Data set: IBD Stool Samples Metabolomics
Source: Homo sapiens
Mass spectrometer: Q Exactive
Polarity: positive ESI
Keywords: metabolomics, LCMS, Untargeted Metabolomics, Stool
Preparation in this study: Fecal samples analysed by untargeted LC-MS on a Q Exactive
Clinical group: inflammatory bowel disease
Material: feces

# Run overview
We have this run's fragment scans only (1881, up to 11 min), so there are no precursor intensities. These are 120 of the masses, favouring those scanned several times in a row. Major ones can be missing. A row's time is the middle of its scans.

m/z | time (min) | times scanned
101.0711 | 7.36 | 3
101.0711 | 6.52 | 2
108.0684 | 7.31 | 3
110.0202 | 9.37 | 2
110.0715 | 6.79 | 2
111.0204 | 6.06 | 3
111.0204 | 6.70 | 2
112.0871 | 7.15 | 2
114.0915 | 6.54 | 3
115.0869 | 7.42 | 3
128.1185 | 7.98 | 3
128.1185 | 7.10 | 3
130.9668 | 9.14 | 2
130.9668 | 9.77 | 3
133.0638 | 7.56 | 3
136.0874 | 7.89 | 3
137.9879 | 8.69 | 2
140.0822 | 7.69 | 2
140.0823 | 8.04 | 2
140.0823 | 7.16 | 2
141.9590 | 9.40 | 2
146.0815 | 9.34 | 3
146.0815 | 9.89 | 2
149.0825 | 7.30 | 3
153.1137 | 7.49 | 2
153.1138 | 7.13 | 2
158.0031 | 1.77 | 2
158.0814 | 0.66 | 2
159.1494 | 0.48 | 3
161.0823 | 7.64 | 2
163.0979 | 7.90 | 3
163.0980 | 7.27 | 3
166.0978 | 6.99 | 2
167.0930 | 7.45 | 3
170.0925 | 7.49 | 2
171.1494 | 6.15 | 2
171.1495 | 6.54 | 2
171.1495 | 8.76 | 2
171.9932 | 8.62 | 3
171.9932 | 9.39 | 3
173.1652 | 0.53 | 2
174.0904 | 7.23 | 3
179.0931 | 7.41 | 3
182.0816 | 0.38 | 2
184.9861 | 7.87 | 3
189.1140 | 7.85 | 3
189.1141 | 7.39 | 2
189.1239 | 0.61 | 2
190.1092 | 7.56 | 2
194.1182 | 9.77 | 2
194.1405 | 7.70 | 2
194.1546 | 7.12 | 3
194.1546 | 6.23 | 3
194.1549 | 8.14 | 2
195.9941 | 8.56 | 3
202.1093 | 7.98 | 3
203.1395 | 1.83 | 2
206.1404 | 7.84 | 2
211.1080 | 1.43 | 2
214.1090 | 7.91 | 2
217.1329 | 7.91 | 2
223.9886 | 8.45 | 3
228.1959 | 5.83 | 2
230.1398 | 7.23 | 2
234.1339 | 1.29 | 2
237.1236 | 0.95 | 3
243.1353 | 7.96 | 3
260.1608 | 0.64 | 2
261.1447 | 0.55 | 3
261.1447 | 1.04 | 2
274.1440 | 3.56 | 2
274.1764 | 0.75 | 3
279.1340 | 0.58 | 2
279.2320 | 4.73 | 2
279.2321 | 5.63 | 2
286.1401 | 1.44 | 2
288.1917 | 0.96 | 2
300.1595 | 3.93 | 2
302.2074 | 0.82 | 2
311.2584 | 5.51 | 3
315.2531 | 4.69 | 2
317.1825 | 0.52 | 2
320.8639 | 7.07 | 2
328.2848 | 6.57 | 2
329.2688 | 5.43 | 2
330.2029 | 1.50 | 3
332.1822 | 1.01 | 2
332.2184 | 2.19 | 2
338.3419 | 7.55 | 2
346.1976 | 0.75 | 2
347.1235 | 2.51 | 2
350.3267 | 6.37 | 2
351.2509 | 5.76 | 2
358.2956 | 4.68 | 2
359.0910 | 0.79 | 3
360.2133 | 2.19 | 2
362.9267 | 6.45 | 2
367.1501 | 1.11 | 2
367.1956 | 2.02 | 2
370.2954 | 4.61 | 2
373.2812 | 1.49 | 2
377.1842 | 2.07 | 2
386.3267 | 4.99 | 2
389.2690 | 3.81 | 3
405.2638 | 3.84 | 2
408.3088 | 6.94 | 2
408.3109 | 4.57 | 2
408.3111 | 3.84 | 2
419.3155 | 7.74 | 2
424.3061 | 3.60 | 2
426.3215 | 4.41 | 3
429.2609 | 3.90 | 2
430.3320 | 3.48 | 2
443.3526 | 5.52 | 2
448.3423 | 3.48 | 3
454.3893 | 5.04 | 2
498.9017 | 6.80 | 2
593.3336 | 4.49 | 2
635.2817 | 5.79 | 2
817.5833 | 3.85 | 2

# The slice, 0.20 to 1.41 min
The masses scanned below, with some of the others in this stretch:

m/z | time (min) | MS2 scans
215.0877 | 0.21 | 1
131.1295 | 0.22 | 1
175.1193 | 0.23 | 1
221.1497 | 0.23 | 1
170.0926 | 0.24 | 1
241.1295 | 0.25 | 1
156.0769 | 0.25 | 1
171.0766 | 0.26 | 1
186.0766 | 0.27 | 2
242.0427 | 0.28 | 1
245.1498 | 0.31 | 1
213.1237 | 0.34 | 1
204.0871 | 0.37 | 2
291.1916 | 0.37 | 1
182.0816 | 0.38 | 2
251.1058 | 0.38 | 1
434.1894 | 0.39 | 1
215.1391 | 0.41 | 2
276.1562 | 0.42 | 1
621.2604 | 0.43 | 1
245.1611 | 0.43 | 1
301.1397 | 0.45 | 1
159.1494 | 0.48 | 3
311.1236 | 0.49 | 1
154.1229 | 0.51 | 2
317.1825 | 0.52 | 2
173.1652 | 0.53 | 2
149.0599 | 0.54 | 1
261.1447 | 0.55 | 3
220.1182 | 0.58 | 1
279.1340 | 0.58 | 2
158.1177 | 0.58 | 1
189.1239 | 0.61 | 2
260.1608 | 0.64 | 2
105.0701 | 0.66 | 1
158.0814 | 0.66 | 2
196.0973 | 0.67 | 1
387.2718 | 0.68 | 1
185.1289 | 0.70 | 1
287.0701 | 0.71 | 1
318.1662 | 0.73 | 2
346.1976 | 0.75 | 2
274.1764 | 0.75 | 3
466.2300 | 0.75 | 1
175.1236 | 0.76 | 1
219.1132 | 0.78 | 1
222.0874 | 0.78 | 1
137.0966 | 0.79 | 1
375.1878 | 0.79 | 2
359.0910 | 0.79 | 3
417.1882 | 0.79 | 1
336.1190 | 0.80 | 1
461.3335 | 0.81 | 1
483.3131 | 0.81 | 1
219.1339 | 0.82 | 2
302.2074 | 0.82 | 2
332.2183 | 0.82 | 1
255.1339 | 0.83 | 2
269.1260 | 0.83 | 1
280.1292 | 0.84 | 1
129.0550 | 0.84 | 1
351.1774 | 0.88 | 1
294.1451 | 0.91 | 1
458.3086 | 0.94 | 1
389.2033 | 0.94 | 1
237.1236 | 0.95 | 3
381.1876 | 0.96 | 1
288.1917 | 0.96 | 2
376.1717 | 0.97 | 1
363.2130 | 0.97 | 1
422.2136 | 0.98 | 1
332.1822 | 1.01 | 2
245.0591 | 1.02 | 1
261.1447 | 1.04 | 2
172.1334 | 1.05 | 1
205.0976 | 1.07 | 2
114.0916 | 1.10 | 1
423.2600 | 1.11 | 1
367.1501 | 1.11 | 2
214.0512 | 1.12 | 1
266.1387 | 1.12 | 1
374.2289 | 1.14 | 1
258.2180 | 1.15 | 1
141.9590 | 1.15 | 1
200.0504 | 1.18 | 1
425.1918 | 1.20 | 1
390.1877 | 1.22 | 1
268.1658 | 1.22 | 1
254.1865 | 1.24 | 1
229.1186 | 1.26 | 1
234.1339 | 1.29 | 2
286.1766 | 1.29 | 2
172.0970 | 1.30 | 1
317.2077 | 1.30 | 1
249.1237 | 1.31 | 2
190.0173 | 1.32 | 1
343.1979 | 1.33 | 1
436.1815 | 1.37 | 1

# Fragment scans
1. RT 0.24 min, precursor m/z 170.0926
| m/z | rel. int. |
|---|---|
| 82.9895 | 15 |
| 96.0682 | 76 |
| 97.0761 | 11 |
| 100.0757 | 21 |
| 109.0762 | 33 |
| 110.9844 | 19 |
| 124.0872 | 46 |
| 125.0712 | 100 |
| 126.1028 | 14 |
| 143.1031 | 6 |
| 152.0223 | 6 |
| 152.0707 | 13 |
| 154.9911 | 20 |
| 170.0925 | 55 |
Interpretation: Level 3: C7H11N3O2 | [M+H]+ | 1-Methyl-L-histidine or isomer | Cn1cnc(CC(N)C(=O)O)c1 The spectrum does not separate it from 3-methylhistidine (Cn1cncc1CC(N)C(=O)O). (Carboxylic acids and derivatives).
Fragment ions: 97.0761 C5H9N2+ loss of C2H3NO2; 109.0762 C6H9N2+ loss of CH3NO2; 124.0872 C6H10N3+ loss of CH2O2; 125.0712 C6H9N2O+ loss of CH3NO; 126.1028 C6H12N3+ loss of CO2; 170.0925 C7H12N3O2+ (precursor)

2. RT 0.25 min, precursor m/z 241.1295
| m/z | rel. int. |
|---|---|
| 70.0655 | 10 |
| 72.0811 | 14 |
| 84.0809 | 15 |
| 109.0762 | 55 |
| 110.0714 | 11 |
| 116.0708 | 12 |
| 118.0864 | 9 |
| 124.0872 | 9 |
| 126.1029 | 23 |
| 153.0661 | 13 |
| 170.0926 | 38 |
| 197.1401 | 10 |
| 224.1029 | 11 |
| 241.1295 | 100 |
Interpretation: C10H16N4O3, [M+H]+: Anserine or an isomer (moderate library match). Cn1cncc1CC(NC(=O)CCN)C(=O)O.
Fragment ions: 109.0762 C6H9N2+; 110.0714 C5H8N3+; 124.0872 C6H10N3+; 126.1029 C6H12N3+; 153.0661 C7H9N2O2+ loss of C3H8N2O; 170.0926 C7H12N3O2+ loss of C3H5NO; 197.1401 C9H17N4O+ loss of CO2; 224.1029 C10H14N3O3+ loss of NH3; 241.1295 C10H17N4O3+ (precursor)

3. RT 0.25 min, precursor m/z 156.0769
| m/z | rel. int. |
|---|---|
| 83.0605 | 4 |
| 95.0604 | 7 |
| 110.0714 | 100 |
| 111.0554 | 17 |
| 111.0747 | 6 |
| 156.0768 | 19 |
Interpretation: Tentative: histidine (C6H9N3O2, [M+H]+), NC(Cc1cnc[nH]1)C(=O)O, or a close isomer. (Organic acids and derivatives > Carboxylic acids and derivatives).
Fragment ions: 83.0605 C4H7N2+ loss of C2H3NO2; 95.0604 C5H7N2+ loss of CH3NO2; 110.0714 C5H8N3+ loss of CH2O2; 156.0768 C6H10N3O2+ (precursor)

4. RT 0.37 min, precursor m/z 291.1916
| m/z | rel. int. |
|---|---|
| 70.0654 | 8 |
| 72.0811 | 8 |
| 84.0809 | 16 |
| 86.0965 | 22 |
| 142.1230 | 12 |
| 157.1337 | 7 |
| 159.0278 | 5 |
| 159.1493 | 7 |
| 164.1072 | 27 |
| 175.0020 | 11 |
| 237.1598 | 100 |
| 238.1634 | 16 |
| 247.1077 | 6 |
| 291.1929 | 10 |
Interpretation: Tentative composition C13H27N2O5+. Confidence 0.51.
Fragment ions: 70.0654 C4H8N+; 72.0811 C4H10N+; 84.0809 C5H10N+; 86.0965 C5H12N+; 142.1230 C8H16NO+; 157.1337 C8H17N2O+; 159.1493 C8H19N2O+; 164.1072 C10H14NO+; 237.1598 C13H21N2O2+ loss of 3 H2O; 291.1929 C13H27N2O5+ (precursor)
Structure candidates for C13H26N2O5 [M+H]+, most likely first: CCC(=O)NCCCCCNCC(=O)C(O)C(O)CO (in silico): 13%; something else: 87%

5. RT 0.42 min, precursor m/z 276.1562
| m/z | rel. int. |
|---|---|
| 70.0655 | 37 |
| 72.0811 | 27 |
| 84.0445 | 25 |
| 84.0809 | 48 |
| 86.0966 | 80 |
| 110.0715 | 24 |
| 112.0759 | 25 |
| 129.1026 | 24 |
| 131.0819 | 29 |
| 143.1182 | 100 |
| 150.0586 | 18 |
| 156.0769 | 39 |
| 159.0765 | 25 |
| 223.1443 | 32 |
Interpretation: Likely formula C11H21N3O5 ([M+H]+, ion C11H22N3O5+). Confidence 0.91.
Fragment ions: 70.0655 C4H8N+; 72.0811 C4H10N+; 84.0445 C4H6NO+; 84.0809 C5H10N+; 86.0966 C5H12N+; 110.0715 C5H8N3+; 112.0759 C6H10NO+; 129.1026 C6H13N2O+; 131.0819 C5H11N2O2+; 143.1182 C7H15N2O+; 156.0769 C6H10N3O2+; 159.0765 C6H11N2O3+
Structure candidates for C11H21N3O5 [M+H]+, most likely first: Gly-Leu-Ser, CC(C)CC(NC(=O)CN)C(=O)NC(CO)C(=O)O: 15%; something else: 85%

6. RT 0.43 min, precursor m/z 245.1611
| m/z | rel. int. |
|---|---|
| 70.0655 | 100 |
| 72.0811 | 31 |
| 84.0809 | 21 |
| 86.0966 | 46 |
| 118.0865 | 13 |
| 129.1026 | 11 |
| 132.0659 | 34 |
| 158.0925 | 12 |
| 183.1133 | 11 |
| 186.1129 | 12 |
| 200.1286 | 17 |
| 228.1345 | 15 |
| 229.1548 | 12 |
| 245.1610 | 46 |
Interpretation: Likely formula C10H20N4O3 ([M+H]+, ion C10H21N4O3+). Confidence 0.87.
Fragment ions: 70.0655 C4H8N+; 72.0811 C4H10N+; 84.0809 C5H10N+; 86.0966 C5H12N+; 118.0865 C5H12NO2+; 129.1026 C6H13N2O+; 132.0659 C5H10NO3+; 158.0925 C6H12N3O2+ loss of C4H9NO; 183.1133 C9H15N2O2+ loss of CH6N2O; 186.1129 C9H16NO3+ loss of CH5N3; 228.1345 C10H18N3O3+ loss of NH3; 245.1610 C10H21N4O3+ (precursor)
Structure candidates for C10H20N4O3 [M+H]+, most likely first: C4:0 N-Acyl Arginine, CCCC(=O)NC(CCCNC(=N)N)C(=O)O (in silico): 7%; CC(C)C(=O)NC(CCCNC(=N)N)C(=O)O (in silico): 4%; something else: 89%

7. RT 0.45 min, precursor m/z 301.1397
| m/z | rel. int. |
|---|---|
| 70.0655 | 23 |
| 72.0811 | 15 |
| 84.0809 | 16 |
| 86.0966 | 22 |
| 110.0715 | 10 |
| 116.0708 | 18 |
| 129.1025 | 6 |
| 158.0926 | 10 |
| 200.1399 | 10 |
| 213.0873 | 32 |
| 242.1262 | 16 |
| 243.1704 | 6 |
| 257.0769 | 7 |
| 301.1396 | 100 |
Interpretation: Tentative composition C13H21N2O6+. This ion alone may not settle the call. Confidence 0.88.
Fragment ions: 70.0655 C4H8N+; 72.0811 C4H10N+; 84.0809 C5H10N+; 86.0966 C5H12N+; 116.0708 C5H10NO2+; 129.1025 C6H13N2O+; 213.0873 C9H13N2O4+ loss of C4H8O2; 242.1262 C11H18N2O4+•; 257.0769 C10H13N2O6+ loss of C3H8; 301.1396 C13H21N2O6+ (precursor)

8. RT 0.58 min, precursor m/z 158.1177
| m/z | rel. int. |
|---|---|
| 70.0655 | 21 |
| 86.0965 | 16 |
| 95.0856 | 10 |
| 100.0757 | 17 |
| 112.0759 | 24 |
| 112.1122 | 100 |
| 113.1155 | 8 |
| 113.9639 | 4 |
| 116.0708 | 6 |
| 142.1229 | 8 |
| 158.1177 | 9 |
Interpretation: Likely formula C8H15NO2 ([M+H]+, ion C8H16NO2+). Confidence 0.92. Class: Carboxylic acids and derivatives.
Fragment ions: 70.0655 C4H8N+ loss of C4H8O2; 86.0965 C5H12N+ loss of C3H4O2; 95.0856 C7H11+ loss of CH5NO2; 100.0757 C5H10NO+ loss of C3H6O; 112.0759 C6H10NO+ loss of C2H6O; 112.1122 C7H14N+ loss of CH2O2; 116.0708 C5H10NO2+ loss of C3H6; 158.1177 C8H16NO2+ (precursor)

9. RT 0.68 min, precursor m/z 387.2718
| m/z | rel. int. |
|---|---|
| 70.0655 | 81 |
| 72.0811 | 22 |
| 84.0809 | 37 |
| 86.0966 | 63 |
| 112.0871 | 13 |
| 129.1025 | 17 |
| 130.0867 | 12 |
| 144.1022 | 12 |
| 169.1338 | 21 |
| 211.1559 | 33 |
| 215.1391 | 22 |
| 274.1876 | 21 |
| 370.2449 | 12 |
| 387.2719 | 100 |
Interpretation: Tentatively isoleucylvalylarginine, CCC(C)C(N)C(=O)NC(C(=O)NC(CCCN=C(N)N)C(=O)O)C(C)C or a related isomer (C17H34N6O4, [M+H]+). Confidence 0.51. Class: Polypeptides.
Fragment ions: 70.0655 C4H8N+; 72.0811 C4H10N+; 84.0809 C5H10N+; 86.0966 C5H12N+; 112.0871 C5H10N3+; 129.1025 C6H13N2O+; 130.0867 C6H12NO2+; 144.1022 C7H14NO2+; 169.1338 C9H17N2O+; 211.1559 C10H19N4O+; 215.1391 C10H19N2O3+; 274.1876 C11H24N5O3+; 370.2449 C17H32N5O4+ loss of NH3; 387.2719 C17H35N6O4+ (precursor)

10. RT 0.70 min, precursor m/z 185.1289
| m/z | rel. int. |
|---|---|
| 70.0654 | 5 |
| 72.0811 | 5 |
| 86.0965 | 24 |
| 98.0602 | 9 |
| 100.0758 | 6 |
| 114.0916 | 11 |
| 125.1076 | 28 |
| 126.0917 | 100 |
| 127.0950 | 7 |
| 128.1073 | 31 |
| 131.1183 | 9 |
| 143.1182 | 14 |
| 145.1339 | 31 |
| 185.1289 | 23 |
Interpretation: The ion is C9H17N2O2+. Confidence 0.98.
Fragment ions: 70.0654 C4H8N+; 72.0811 C4H10N+; 86.0965 C5H12N+ loss of C4H5NO2; 98.0602 C5H8NO+ loss of C4H9NO; 100.0758 C5H10NO+ loss of C4H7NO; 114.0916 C6H12NO+ loss of C3H5NO; 125.1076 C7H13N2+ loss of C2H4O2; 126.0917 C7H12NO+ loss of C2H5NO; 128.1073 C7H14NO+ loss of C2H3NO; 131.1183 C6H15N2O+ loss of C3H2O; 143.1182 C7H15N2O+ loss of C2H2O; 185.1289 C9H17N2O2+ (precursor)
Structure candidates for C9H16N2O2 [M+H]+, most likely first: N-[3-(2-oxopyrrolidin-1-yl)propyl]acetamide, CC(=O)NCCCN1CCCC1=O: 39%; N-(4-acetamidobutyl)prop-2-enamide, C=CC(=O)NCCCCNC(C)=O (in silico): 3%; something else: 58%

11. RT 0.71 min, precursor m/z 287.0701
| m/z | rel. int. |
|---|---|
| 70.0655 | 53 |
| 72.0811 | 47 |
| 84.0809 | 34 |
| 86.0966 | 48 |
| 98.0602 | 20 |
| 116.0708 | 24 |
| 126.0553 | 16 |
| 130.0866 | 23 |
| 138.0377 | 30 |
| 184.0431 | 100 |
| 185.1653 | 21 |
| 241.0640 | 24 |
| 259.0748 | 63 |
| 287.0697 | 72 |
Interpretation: Tentative composition C11H15N2O5S+. Confidence 0.74.
Fragment ions: 70.0655 C4H8N+; 72.0811 C4H10N+; 84.0809 C5H10N+; 86.0966 C5H12N+; 98.0602 C5H8NO+; 116.0708 C5H10NO2+; 126.0553 C6H8NO2+; 130.0866 C6H12NO2+; 138.0377 C7H8NS+; 184.0431 C8H10NO2S+; 241.0640 C10H13N2O3S+ loss of CH2O2; 259.0748 C10H15N2O4S+ loss of CO; 287.0697 C11H15N2O5S+ (precursor)

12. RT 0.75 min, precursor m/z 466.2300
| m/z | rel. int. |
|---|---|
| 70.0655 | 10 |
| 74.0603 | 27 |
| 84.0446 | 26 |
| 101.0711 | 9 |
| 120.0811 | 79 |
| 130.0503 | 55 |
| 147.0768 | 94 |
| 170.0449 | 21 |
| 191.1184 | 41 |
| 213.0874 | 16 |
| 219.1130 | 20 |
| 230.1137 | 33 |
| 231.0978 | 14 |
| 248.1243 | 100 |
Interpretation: Likely formula C21H31N5O7 ([M+H]+, ion C21H32N5O7+). Confidence 1.00. Class: Polypeptides.
Fragment ions: 70.0655 C4H8N+; 74.0603 C3H8NO+; 84.0446 C4H6NO+; 101.0711 C4H9N2O+; 120.0811 C8H10N+; 130.0503 C5H8NO3+; 147.0768 C5H11N2O3+; 170.0449 C7H8NO4+; 191.1184 C11H15N2O+; 213.0874 C9H13N2O4+; 219.1130 C12H15N2O2+; 230.1137 C9H16N3O4+; 231.0978 C9H15N2O5+; 248.1243 C9H18N3O5+
Structure candidates for C21H31N5O7 [M+H]+, most likely first: CC(N)C(=O)NC(Cc1ccccc1)C(=O)NC(C(=O)NC(CCC(N)=O)C(=O)O)C(C)O (in silico): 9%; CC(NC(=O)C(N)Cc1ccccc1)C(=O)NC(C(=O)NC(CCC(N)=O)C(=O)O)C(C)O (in silico): 5%; something else: 86%

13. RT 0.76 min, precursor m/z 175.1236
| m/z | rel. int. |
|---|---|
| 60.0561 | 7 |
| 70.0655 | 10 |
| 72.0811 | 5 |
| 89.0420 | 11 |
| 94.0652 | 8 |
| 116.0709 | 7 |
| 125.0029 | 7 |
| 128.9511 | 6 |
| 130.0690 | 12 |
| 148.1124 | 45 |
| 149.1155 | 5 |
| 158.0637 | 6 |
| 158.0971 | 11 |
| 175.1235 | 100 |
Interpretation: The ion is C11H15N2+. Possibly formed in the source. Confidence 0.98.
Fragment ions: 70.0655 C4H8N+; 72.0811 C4H10N+; 94.0652 C6H8N+ loss of C5H7N; 148.1124 C10H14N+ loss of HCN; 158.0971 C11H12N+ loss of NH3; 175.1235 C11H15N2+ (precursor)

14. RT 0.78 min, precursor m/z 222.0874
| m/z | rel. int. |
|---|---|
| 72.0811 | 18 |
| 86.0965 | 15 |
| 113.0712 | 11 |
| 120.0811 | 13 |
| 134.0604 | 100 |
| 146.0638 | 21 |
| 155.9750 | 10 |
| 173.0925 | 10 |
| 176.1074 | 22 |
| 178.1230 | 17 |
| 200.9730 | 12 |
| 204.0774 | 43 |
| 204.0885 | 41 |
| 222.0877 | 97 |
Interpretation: Tentative composition C10H12N3O3+. Confidence 0.50.
Fragment ions: 113.0712 C5H9N2O+; 120.0811 C8H10N+; 134.0604 C8H8NO+ loss of C2H4N2O2; 204.0774 C10H10N3O2+ loss of H2O; 222.0877 C10H12N3O3+ (precursor)
Structure candidates for C10H11N3O3 [M+H]+, most likely first: phorbatopsin B, NC1=NC(=O)C(C(O)c2ccc(O)cc2)N1: 10%; something else: 90%

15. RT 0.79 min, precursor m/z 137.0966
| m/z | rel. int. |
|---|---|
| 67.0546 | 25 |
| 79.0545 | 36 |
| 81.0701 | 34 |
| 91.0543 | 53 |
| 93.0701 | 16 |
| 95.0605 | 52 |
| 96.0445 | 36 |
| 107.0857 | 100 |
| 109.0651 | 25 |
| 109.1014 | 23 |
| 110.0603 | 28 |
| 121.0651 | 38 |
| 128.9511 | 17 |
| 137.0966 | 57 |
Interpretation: The ion is C9H13O+. Possibly formed in the source. Confidence 1.00.
Fragment ions: 67.0546 C5H7+ loss of C4H6O; 79.0545 C6H7+ loss of C3H6O; 81.0701 C6H9+ loss of C3H4O; 91.0543 C7H7+ loss of C2H6O; 93.0701 C7H9+ loss of C2H4O; 107.0857 C8H11+ loss of CH2O; 109.0651 C7H9O+ loss of C2H4; 109.1014 C8H13+ loss of CO; 121.0651 C8H9O+ loss of CH4; 137.0966 C9H13O+ (precursor)

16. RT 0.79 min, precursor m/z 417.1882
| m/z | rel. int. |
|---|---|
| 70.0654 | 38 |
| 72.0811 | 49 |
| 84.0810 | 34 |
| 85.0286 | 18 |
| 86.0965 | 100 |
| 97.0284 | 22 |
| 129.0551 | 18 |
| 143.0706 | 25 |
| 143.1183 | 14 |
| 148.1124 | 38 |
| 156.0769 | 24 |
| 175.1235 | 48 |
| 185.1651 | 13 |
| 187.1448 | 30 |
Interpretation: Fragments with one fitting formula: 156.0769 C6H10N3O2+, 148.1124 C10H14N+, 143.1183 C7H15N2O+, 143.0706 C7H11O3+, 129.0551 C6H9O3+, 97.0284 C5H5O2+, 86.0965 C5H12N+, 85.0286 C4H5O2+, 84.0810 C5H10N+, 72.0811 C4H10N+, 70.0654 C4H8N+. Possible markers: 86.0965 (leucine or isoleucine immonium), 84.0810 (lysine or pipecolate immonium), 70.0654 (proline immonium). Tentative formulas, best first: C19H25N6O5+, score 0.38. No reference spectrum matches.

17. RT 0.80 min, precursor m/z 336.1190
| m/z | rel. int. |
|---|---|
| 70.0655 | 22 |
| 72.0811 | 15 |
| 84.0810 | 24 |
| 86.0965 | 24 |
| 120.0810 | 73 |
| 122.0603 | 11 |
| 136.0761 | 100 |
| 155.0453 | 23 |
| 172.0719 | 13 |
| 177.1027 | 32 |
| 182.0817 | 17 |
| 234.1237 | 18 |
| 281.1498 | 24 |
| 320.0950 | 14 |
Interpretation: Tentative composition C15H18N3O6+. Confidence 0.66.
Fragment ions: 70.0655 C4H8N+; 72.0811 C4H10N+; 84.0810 C5H10N+; 86.0965 C5H12N+; 120.0810 C8H10N+; 122.0603 C7H8NO+; 136.0761 C8H10NO+; 155.0453 C6H7N2O3+; 172.0719 C6H10N3O3+; 177.1027 C10H13N2O+; 182.0817 C9H12NO3+; 234.1237 C12H16N3O2+

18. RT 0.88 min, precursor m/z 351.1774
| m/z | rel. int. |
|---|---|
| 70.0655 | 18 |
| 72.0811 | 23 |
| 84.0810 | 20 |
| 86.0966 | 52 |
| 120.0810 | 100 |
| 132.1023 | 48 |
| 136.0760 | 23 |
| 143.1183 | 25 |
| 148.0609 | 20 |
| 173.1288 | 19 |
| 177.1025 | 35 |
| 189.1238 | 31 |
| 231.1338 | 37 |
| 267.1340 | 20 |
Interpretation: Tentative composition C14H27N2O8+. Confidence 0.74.
Fragment ions: 70.0655 C4H8N+; 72.0811 C4H10N+; 84.0810 C5H10N+; 86.0966 C5H12N+; 120.0810 C8H10N+; 132.1023 C6H14NO2+; 136.0760 C8H10NO+; 143.1183 C7H15N2O+; 148.0609 C5H10NO4+; 173.1288 C8H17N2O2+; 177.1025 C10H13N2O+; 189.1238 C8H17N2O3+; 231.1338 C10H19N2O4+; 267.1340 C13H19N2O4+

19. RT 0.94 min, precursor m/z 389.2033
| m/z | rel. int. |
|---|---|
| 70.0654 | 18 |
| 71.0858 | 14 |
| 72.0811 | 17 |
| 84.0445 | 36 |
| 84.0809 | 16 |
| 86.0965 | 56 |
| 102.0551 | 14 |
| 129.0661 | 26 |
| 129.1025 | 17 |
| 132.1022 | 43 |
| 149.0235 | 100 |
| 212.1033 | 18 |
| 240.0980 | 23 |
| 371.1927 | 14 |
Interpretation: Likely formula C16H28N4O7 ([M+H]+, ion C16H29N4O7+). Confidence 0.98.
Fragment ions: 70.0654 C4H8N+; 71.0858 C5H11+; 72.0811 C4H10N+; 84.0445 C4H6NO+; 84.0809 C5H10N+; 86.0965 C5H12N+; 102.0551 C4H8NO2+; 129.0661 C5H9N2O2+; 129.1025 C6H13N2O+; 132.1022 C6H14NO2+; 149.0235 C8H5O3+; 212.1033 C9H14N3O3+; 240.0980 C10H14N3O4+; 371.1927 C16H27N4O6+ loss of H2O
Structure candidates for C16H28N4O7 [M+H]+, most likely first: Glu-Gln-Leu, CC(C)CC(NC(=O)C(CCC(N)=O)NC(=O)C(N)CCC(=O)O)C(=O)O: 18%; Gln-Glu-Leu, CC(C)CC(NC(=O)C(CCC(=O)O)NC(=O)C(N)CCC(N)=O)C(=O)O: 6%; Glu-Gln-Ile, CCC(C)C(NC(=O)C(CCC(N)=O)NC(=O)C(N)CCC(=O)O)C(=O)O: 4%; something else: 72%

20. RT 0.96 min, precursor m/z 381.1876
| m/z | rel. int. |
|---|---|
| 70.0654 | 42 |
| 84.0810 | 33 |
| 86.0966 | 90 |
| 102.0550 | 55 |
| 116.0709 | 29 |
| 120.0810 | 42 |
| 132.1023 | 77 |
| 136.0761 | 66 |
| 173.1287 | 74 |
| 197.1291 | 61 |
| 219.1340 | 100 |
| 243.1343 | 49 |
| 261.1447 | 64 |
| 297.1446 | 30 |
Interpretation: Likely formula C15H28N2O9 ([M+H]+, ion C15H29N2O9+). Confidence 0.97. Class: Carboxylic acids and derivatives.
Fragment ions: 70.0654 C4H8N+; 84.0810 C5H10N+; 86.0966 C5H12N+; 102.0550 C4H8NO2+; 116.0709 C5H10NO2+; 120.0810 C8H10N+; 132.1023 C6H14NO2+; 136.0761 C8H10NO+; 173.1287 C8H17N2O2+; 197.1291 C10H17N2O2+; 219.1340 C9H19N2O4+; 243.1343 C11H19N2O4+; 261.1447 C11H21N2O5+; 297.1446 C14H21N2O5+

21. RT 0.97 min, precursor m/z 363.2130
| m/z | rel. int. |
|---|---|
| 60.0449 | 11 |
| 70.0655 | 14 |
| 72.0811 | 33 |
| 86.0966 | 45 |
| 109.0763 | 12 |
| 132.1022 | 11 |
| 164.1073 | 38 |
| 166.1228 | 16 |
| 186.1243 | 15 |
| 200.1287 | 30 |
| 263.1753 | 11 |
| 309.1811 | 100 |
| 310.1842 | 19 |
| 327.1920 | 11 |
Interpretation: Likely formula C16H30N2O7 ([M+H]+, ion C16H31N2O7+). Confidence 0.72.
Fragment ions: 60.0449 C2H6NO+; 70.0655 C4H8N+; 72.0811 C4H10N+; 86.0966 C5H12N+; 109.0763 C6H9N2+; 132.1022 C6H14NO2+; 164.1073 C10H14NO+; 166.1228 C10H16NO+; 200.1287 C10H18NO3+; 263.1753 C15H23N2O2+; 309.1811 C16H25N2O4+ loss of 3 H2O; 327.1920 C16H27N2O5+ loss of 2 H2O

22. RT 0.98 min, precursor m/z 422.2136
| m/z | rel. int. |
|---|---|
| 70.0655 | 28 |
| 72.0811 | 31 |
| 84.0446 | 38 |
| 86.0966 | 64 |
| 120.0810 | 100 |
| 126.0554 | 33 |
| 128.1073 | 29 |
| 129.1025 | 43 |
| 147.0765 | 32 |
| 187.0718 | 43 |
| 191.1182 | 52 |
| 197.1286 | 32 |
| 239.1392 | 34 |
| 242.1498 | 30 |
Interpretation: The ion is C17H32N3O9+. This ion alone may not settle the call. Confidence 0.94.
Fragment ions: 70.0655 C4H8N+; 72.0811 C4H10N+; 84.0446 C4H6NO+; 86.0966 C5H12N+; 120.0810 C8H10N+; 126.0554 C6H8NO2+; 128.1073 C7H14NO+; 129.1025 C6H13N2O+; 147.0765 C5H11N2O3+; 187.0718 C7H11N2O4+; 191.1182 C11H15N2O+; 197.1286 C10H17N2O2+; 239.1392 C12H19N2O3+; 242.1498 C11H20N3O3+

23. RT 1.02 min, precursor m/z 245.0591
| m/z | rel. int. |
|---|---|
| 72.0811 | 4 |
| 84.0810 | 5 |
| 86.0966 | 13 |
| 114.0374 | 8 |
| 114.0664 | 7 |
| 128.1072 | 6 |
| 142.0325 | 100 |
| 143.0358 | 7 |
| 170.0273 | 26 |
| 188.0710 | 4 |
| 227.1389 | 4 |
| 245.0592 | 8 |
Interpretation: Likely formula C9H12N2O4S ([M+H]+, ion C9H13N2O4S+). Confidence 0.92. Class: Carboxylic acids and derivatives.
Fragment ions: 72.0811 C4H10N+; 84.0810 C5H10N+; 114.0374 C5H8NS+; 142.0325 C6H8NOS+; 170.0273 C7H8NO2S+ loss of C2H5NO2; 245.0592 C9H13N2O4S+ (precursor)
Structure candidates for C9H12N2O4S [M+H]+, most likely first: O=C(O)CNC(=O)C1CSC2CCC(=O)N21 (in silico): 13%; Cc1sc(=O)n(CC(=O)NCC(=O)O)c1C: 6%; something else: 81%

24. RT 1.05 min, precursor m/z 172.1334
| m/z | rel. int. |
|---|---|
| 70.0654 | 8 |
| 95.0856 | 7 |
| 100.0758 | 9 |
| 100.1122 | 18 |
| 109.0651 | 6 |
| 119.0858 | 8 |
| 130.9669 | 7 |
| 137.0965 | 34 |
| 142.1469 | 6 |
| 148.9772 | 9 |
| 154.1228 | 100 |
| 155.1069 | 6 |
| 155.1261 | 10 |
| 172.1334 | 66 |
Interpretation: [M+H]+ of C9H17NO2. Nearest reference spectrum gabapentin, NCC1(CC(=O)O)CCCCC1; the fit is partial, so an isomer is as likely.
Fragment ions: 95.0856 C7H11+ loss of C2H7NO2; 119.0858 C9H11+ loss of 2 H2O + NH3; 137.0965 C9H13O+ loss of H2O + NH3; 154.1228 C9H16NO+ loss of H2O; 155.1069 C9H15O2+ loss of NH3; 172.1334 C9H18NO2+ (precursor)

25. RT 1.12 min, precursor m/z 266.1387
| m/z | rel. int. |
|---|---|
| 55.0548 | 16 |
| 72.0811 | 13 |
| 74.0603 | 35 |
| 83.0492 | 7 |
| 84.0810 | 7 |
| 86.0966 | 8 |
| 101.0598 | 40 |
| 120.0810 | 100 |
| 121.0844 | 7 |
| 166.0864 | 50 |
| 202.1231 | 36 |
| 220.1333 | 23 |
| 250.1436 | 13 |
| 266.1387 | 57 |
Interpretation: Level 3: related to the [M+H]+ ion of H-Thr-Phe-OH, CC(O)C(N)C(=O)NC(Cc1ccccc1)C(=O)O, with +CH -N (-0.9952 Da). That gives C14H19NO4 ([M+H]+). The scaffold is a hypothesis.
Fragment ions: 55.0548 C4H7+; 72.0811 C4H10N+; 74.0603 C3H8NO+; 83.0492 C5H7O+; 84.0810 C5H10N+; 86.0966 C5H12N+; 101.0598 C5H9O2+; 120.0810 C8H10N+; 166.0864 C9H12NO2+; 202.1231 C13H16NO+ loss of CH2O2 + H2O; 220.1333 C13H18NO2+ loss of CH2O2; 266.1387 C14H20NO4+ (precursor)

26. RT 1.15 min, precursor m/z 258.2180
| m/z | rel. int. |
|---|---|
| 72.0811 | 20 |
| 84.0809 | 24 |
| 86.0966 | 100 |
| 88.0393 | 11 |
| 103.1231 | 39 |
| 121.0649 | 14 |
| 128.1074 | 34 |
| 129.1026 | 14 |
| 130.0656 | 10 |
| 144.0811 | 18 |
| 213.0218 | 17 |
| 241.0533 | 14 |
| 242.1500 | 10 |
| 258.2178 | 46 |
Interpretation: Likely formula C13H27N3O2 ([M+H]+, ion C13H28N3O2+). A better scan would help confirm this. Confidence 0.79.
Fragment ions: 72.0811 C4H10N+; 84.0809 C5H10N+; 86.0966 C5H12N+; 88.0393 C3H6NO2+; 103.1231 C5H15N2+; 121.0649 C8H9O+; 128.1074 C7H14NO+; 129.1026 C6H13N2O+; 130.0656 C9H8N+; 258.2178 C13H28N3O2+ (precursor)

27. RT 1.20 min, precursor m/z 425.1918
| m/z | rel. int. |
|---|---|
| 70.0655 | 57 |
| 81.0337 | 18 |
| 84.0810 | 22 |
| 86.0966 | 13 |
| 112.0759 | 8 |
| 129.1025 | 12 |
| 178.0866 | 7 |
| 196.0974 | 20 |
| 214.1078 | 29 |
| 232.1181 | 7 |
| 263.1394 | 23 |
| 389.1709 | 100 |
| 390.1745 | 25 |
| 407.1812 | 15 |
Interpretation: Likely formula C20H28N2O8 ([M+H]+, ion C20H29N2O8+). Confidence 0.97.
Fragment ions: 70.0655 C4H8N+; 81.0337 C5H5O+; 84.0810 C5H10N+; 86.0966 C5H12N+; 112.0759 C6H10NO+; 129.1025 C6H13N2O+; 178.0866 C10H12NO2+; 196.0974 C10H14NO3+; 214.1078 C10H16NO4+; 232.1181 C10H18NO5+; 263.1394 C14H19N2O3+; 389.1709 C20H25N2O6+ loss of 2 H2O; 407.1812 C20H27N2O7+ loss of H2O
Structure candidates for C20H28N2O8 [M+H]+, most likely first: O=C(O)C(Cc1ccccc1)NC(=O)C1CCCN1CC(=O)C(O)C(O)C(O)CO (in silico): 10%; O=C(O)C(Cc1ccccc1)NC(=O)C1CCCN1CC1(O)OC(CO)C(O)C1O (in silico): 9%; something else: 81%

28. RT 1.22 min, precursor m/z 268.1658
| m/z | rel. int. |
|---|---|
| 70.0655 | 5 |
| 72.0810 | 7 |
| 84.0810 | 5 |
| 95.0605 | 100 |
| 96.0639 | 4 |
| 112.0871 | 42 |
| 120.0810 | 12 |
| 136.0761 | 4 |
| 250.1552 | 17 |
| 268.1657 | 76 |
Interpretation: Likely formula C13H21N3O3 ([M+H]+, ion C13H22N3O3+). Confidence 0.95.
Fragment ions: 70.0655 C4H8N+; 72.0810 C4H10N+; 84.0810 C5H10N+; 95.0605 C5H7N2+; 112.0871 C5H10N3+; 120.0810 C8H10N+; 136.0761 C8H10NO+; 250.1552 C13H20N3O2+ loss of H2O; 268.1657 C13H22N3O3+ (precursor)
Structure candidates for C13H21N3O3 [M+H]+, most likely first: O=C(O)CCCCCCC(=O)NCCc1cnc[nH]1 (in silico): 18%; something else: 82%

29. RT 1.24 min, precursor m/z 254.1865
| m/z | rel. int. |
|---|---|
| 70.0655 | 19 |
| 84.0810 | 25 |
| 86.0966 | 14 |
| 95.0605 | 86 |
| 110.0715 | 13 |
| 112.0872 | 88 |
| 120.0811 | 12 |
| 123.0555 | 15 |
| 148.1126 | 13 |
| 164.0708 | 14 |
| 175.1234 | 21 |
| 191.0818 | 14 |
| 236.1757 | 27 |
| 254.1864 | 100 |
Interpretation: Likely formula C13H23N3O2 ([M+H]+, ion C13H24N3O2+). Confidence 0.89. Class: Fatty Acyls.
Fragment ions: 70.0655 C4H8N+; 84.0810 C5H10N+; 86.0966 C5H12N+; 95.0605 C5H7N2+; 110.0715 C5H8N3+; 112.0872 C5H10N3+; 120.0811 C8H10N+; 123.0555 C6H7N2O+; 148.1126 C10H14N+; 175.1234 C11H15N2+; 236.1757 C13H22N3O+ loss of H2O; 254.1864 C13H24N3O2+ (precursor)

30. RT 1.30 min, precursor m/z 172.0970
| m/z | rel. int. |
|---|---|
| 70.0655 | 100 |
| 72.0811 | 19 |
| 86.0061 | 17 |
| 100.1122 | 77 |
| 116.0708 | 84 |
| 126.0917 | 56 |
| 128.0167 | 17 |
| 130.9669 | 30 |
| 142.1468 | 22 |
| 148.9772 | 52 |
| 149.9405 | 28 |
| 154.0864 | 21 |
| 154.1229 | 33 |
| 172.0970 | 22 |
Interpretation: The ion is C8H14NO3+. Possibly formed in the source. Confidence 1.00.
Fragment ions: 70.0655 C4H8N+; 72.0811 C4H10N+; 100.1122 C6H14N+ loss of C2O3; 116.0708 C5H10NO2+ loss of C3H4O; 126.0917 C7H12NO+ loss of CH2O2; 154.0864 C8H12NO2+ loss of H2O; 172.0970 C8H14NO3+ (precursor)

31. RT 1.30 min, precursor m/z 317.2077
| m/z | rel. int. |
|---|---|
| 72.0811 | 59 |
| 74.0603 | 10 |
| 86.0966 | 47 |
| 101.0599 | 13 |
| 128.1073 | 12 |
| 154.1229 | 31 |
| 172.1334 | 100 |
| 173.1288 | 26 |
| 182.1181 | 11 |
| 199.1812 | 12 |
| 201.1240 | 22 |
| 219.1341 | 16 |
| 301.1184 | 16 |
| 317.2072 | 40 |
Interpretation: Likely formula C15H28N2O5 ([M+H]+, ion C15H29N2O5+). Confidence 0.93. Class: Carboxylic acids and derivatives.
Fragment ions: 72.0811 C4H10N+; 74.0603 C3H8NO+; 86.0966 C5H12N+; 101.0599 C5H9O2+; 128.1073 C7H14NO+; 154.1229 C9H16NO+; 172.1334 C9H18NO2+; 173.1288 C8H17N2O2+; 182.1181 C10H16NO2+; 199.1812 C11H23N2O+; 201.1240 C9H17N2O3+; 219.1341 C9H19N2O4+ loss of C6H10O; 317.2072 C15H29N2O5+ (precursor)

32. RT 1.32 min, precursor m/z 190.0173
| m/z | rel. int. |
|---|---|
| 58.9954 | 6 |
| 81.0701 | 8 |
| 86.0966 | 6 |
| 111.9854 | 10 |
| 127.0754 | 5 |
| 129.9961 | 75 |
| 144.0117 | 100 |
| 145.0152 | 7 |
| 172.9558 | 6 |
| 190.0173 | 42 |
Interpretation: Likely formula C6H7NO4S ([M+H]+, ion C6H8NO4S+). Confidence 0.90.
Fragment ions: 58.9954 C2H3S+; 111.9854 C4H2NOS+ loss of C2H6O3; 129.9961 C4H4NO2S+ loss of C2H4O2; 144.0117 C5H6NO2S+ loss of CH2O2; 190.0173 C6H8NO4S+ (precursor)
Structure candidates for C6H7NO4S [M+H]+, most likely first: COC(=O)C1=NC(C(=O)O)CS1 (in silico): 13%; Lanthionine ketimine, O=C(O)C1=NC(C(=O)O)CSC1: 10%; O=C(O)CC1N=C(C(=O)O)CS1: 9%; something else: 68%

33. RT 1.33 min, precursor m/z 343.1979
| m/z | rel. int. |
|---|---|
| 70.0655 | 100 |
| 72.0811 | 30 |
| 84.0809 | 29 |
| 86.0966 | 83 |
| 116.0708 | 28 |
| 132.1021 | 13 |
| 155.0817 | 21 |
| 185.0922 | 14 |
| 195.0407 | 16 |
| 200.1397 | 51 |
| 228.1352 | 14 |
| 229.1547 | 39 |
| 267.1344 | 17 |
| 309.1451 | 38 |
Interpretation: Likely formula C15H26N4O5 ([M+H]+, ion C15H27N4O5+). Confidence 0.96. Class: Carboxylic acids and derivatives.
Fragment ions: 70.0655 C4H8N+; 72.0811 C4H10N+; 84.0809 C5H10N+; 86.0966 C5H12N+; 116.0708 C5H10NO2+; 132.1021 C6H14NO2+; 155.0817 C7H11N2O2+; 185.0922 C8H13N2O3+; 200.1397 C9H18N3O2+; 228.1352 C10H18N3O3+; 229.1547 C11H21N2O3+; 267.1344 C13H19N2O4+ loss of C2H8N2O
Structure candidates for C15H26N4O5 [M+H]+, most likely first: Asn-Ile-Pro, CCC(C)C(NC(=O)C(N)CC(N)=O)C(=O)N1CCCC1C(=O)O: 11%; Asn-Leu-Pro, CC(C)CC(NC(=O)C(N)CC(N)=O)C(=O)N1CCCC1C(=O)O: 6%; something else: 83%

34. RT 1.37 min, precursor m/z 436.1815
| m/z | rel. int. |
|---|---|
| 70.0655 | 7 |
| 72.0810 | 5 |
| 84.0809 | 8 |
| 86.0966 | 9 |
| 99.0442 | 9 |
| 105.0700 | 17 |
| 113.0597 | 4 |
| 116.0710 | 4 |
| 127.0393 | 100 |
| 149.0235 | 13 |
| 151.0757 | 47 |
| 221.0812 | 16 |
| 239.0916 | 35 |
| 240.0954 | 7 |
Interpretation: The ion is C18H30NO11+. Confidence 0.99.
Fragment ions: 99.0442 C5H7O2+; 105.0700 C8H9+; 113.0597 C6H9O2+; 127.0393 C6H7O3+; 149.0235 C8H5O3+; 151.0757 C9H11O2+; 221.0812 C12H13O4+; 239.0916 C12H15O5+

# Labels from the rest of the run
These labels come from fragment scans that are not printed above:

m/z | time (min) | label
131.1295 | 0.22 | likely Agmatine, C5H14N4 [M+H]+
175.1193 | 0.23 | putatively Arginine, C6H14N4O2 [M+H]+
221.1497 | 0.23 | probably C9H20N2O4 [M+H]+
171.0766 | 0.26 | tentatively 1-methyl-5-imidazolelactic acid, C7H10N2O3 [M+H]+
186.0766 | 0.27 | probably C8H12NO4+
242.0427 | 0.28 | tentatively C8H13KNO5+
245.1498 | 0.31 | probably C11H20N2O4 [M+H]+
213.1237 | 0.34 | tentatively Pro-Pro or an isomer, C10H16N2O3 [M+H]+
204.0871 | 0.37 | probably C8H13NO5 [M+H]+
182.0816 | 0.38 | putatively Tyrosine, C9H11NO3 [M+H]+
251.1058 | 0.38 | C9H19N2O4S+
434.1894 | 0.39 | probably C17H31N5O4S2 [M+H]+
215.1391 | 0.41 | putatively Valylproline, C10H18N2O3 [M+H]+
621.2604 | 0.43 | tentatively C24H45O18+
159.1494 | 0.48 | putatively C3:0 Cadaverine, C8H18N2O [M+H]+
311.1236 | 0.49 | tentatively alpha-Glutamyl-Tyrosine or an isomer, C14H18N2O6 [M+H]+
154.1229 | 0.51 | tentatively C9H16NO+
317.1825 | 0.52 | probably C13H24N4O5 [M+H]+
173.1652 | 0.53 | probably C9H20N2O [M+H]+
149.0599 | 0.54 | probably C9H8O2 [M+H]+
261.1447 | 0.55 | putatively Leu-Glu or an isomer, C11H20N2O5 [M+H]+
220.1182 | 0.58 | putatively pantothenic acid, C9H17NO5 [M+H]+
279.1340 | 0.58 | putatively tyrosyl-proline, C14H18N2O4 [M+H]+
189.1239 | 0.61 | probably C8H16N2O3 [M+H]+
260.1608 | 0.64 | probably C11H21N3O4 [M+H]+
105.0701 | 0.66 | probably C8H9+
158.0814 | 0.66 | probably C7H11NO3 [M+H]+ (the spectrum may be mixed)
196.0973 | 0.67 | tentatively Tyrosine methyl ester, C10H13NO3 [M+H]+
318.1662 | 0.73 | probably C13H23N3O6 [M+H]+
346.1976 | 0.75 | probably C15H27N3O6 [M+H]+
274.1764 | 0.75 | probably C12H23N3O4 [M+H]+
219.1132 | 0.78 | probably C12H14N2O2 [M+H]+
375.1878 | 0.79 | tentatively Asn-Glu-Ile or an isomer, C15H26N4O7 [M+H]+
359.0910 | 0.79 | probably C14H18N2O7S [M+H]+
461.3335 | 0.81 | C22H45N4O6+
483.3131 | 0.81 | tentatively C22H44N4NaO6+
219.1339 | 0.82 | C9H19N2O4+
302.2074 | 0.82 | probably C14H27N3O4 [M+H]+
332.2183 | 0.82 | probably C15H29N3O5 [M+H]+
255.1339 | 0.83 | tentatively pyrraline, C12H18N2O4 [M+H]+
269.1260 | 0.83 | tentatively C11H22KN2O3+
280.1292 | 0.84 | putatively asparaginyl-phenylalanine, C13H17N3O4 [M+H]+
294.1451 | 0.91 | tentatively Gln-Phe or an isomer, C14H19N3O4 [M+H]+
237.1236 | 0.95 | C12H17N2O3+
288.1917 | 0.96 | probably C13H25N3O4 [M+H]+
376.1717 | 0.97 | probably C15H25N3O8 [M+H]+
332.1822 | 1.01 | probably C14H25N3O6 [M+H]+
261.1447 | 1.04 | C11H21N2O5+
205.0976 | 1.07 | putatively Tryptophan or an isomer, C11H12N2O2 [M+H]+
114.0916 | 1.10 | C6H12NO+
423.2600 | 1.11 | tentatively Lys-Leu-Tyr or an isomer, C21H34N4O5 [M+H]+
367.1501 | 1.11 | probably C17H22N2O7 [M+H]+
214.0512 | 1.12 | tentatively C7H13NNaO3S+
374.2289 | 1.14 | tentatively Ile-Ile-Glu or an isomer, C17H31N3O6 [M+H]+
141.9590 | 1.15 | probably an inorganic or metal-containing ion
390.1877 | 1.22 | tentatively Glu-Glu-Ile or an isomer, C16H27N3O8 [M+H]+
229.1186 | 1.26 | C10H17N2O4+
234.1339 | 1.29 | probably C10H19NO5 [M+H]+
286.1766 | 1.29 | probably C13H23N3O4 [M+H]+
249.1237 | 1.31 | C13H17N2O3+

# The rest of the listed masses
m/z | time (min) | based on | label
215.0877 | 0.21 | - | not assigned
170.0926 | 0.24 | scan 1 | tentatively 1-Methyl-L-histidine or an isomer, C7H11N3O2 [M+H]+
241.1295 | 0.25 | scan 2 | tentatively Anserine or an isomer, C10H16N4O3 [M+H]+
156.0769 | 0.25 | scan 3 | tentatively histidine or an isomer, C6H9N3O2 [M+H]+
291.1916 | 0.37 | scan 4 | tentatively C13H27N2O5+
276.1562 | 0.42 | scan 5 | probably C11H21N3O5 [M+H]+
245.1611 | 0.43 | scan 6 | probably C10H20N4O3 [M+H]+
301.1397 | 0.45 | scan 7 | tentatively C13H21N2O6+
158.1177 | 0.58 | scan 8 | probably C8H15NO2 [M+H]+
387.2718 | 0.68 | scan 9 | tentatively isoleucylvalylarginine or an isomer, C17H34N6O4 [M+H]+
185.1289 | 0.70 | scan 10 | C9H17N2O2+
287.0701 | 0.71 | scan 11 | tentatively C11H15N2O5S+
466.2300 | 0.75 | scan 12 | probably C21H31N5O7 [M+H]+
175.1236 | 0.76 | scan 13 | probably C11H15N2+
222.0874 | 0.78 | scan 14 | tentatively C10H12N3O3+
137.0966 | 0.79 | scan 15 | C9H13O+
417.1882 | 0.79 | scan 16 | not assigned
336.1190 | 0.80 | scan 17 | tentatively C15H18N3O6+
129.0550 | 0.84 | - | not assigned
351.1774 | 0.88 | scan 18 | tentatively C14H27N2O8+
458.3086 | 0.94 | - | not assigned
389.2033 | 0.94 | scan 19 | probably C16H28N4O7 [M+H]+
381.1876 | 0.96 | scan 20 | probably C15H28N2O9 [M+H]+
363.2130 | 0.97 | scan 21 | probably C16H30N2O7 [M+H]+
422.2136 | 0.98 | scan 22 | probably C17H32N3O9+
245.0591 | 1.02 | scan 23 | probably C9H12N2O4S [M+H]+
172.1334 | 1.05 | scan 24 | tentatively gabapentin or an isomer, C9H17NO2 [M+H]+
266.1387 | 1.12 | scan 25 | probably C14H19NO4 [M+H]+
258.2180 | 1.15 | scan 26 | probably C13H27N3O2 [M+H]+
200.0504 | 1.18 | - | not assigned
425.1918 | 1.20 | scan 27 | probably C20H28N2O8 [M+H]+
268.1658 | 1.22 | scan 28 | probably C13H21N3O3 [M+H]+
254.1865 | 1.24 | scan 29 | probably C13H23N3O2 [M+H]+
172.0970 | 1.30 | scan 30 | C8H14NO3+
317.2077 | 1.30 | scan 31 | probably C15H28N2O5 [M+H]+
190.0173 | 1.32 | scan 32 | probably C6H7NO4S [M+H]+
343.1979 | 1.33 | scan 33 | probably C15H26N4O5 [M+H]+
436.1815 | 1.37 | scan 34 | C18H30NO11+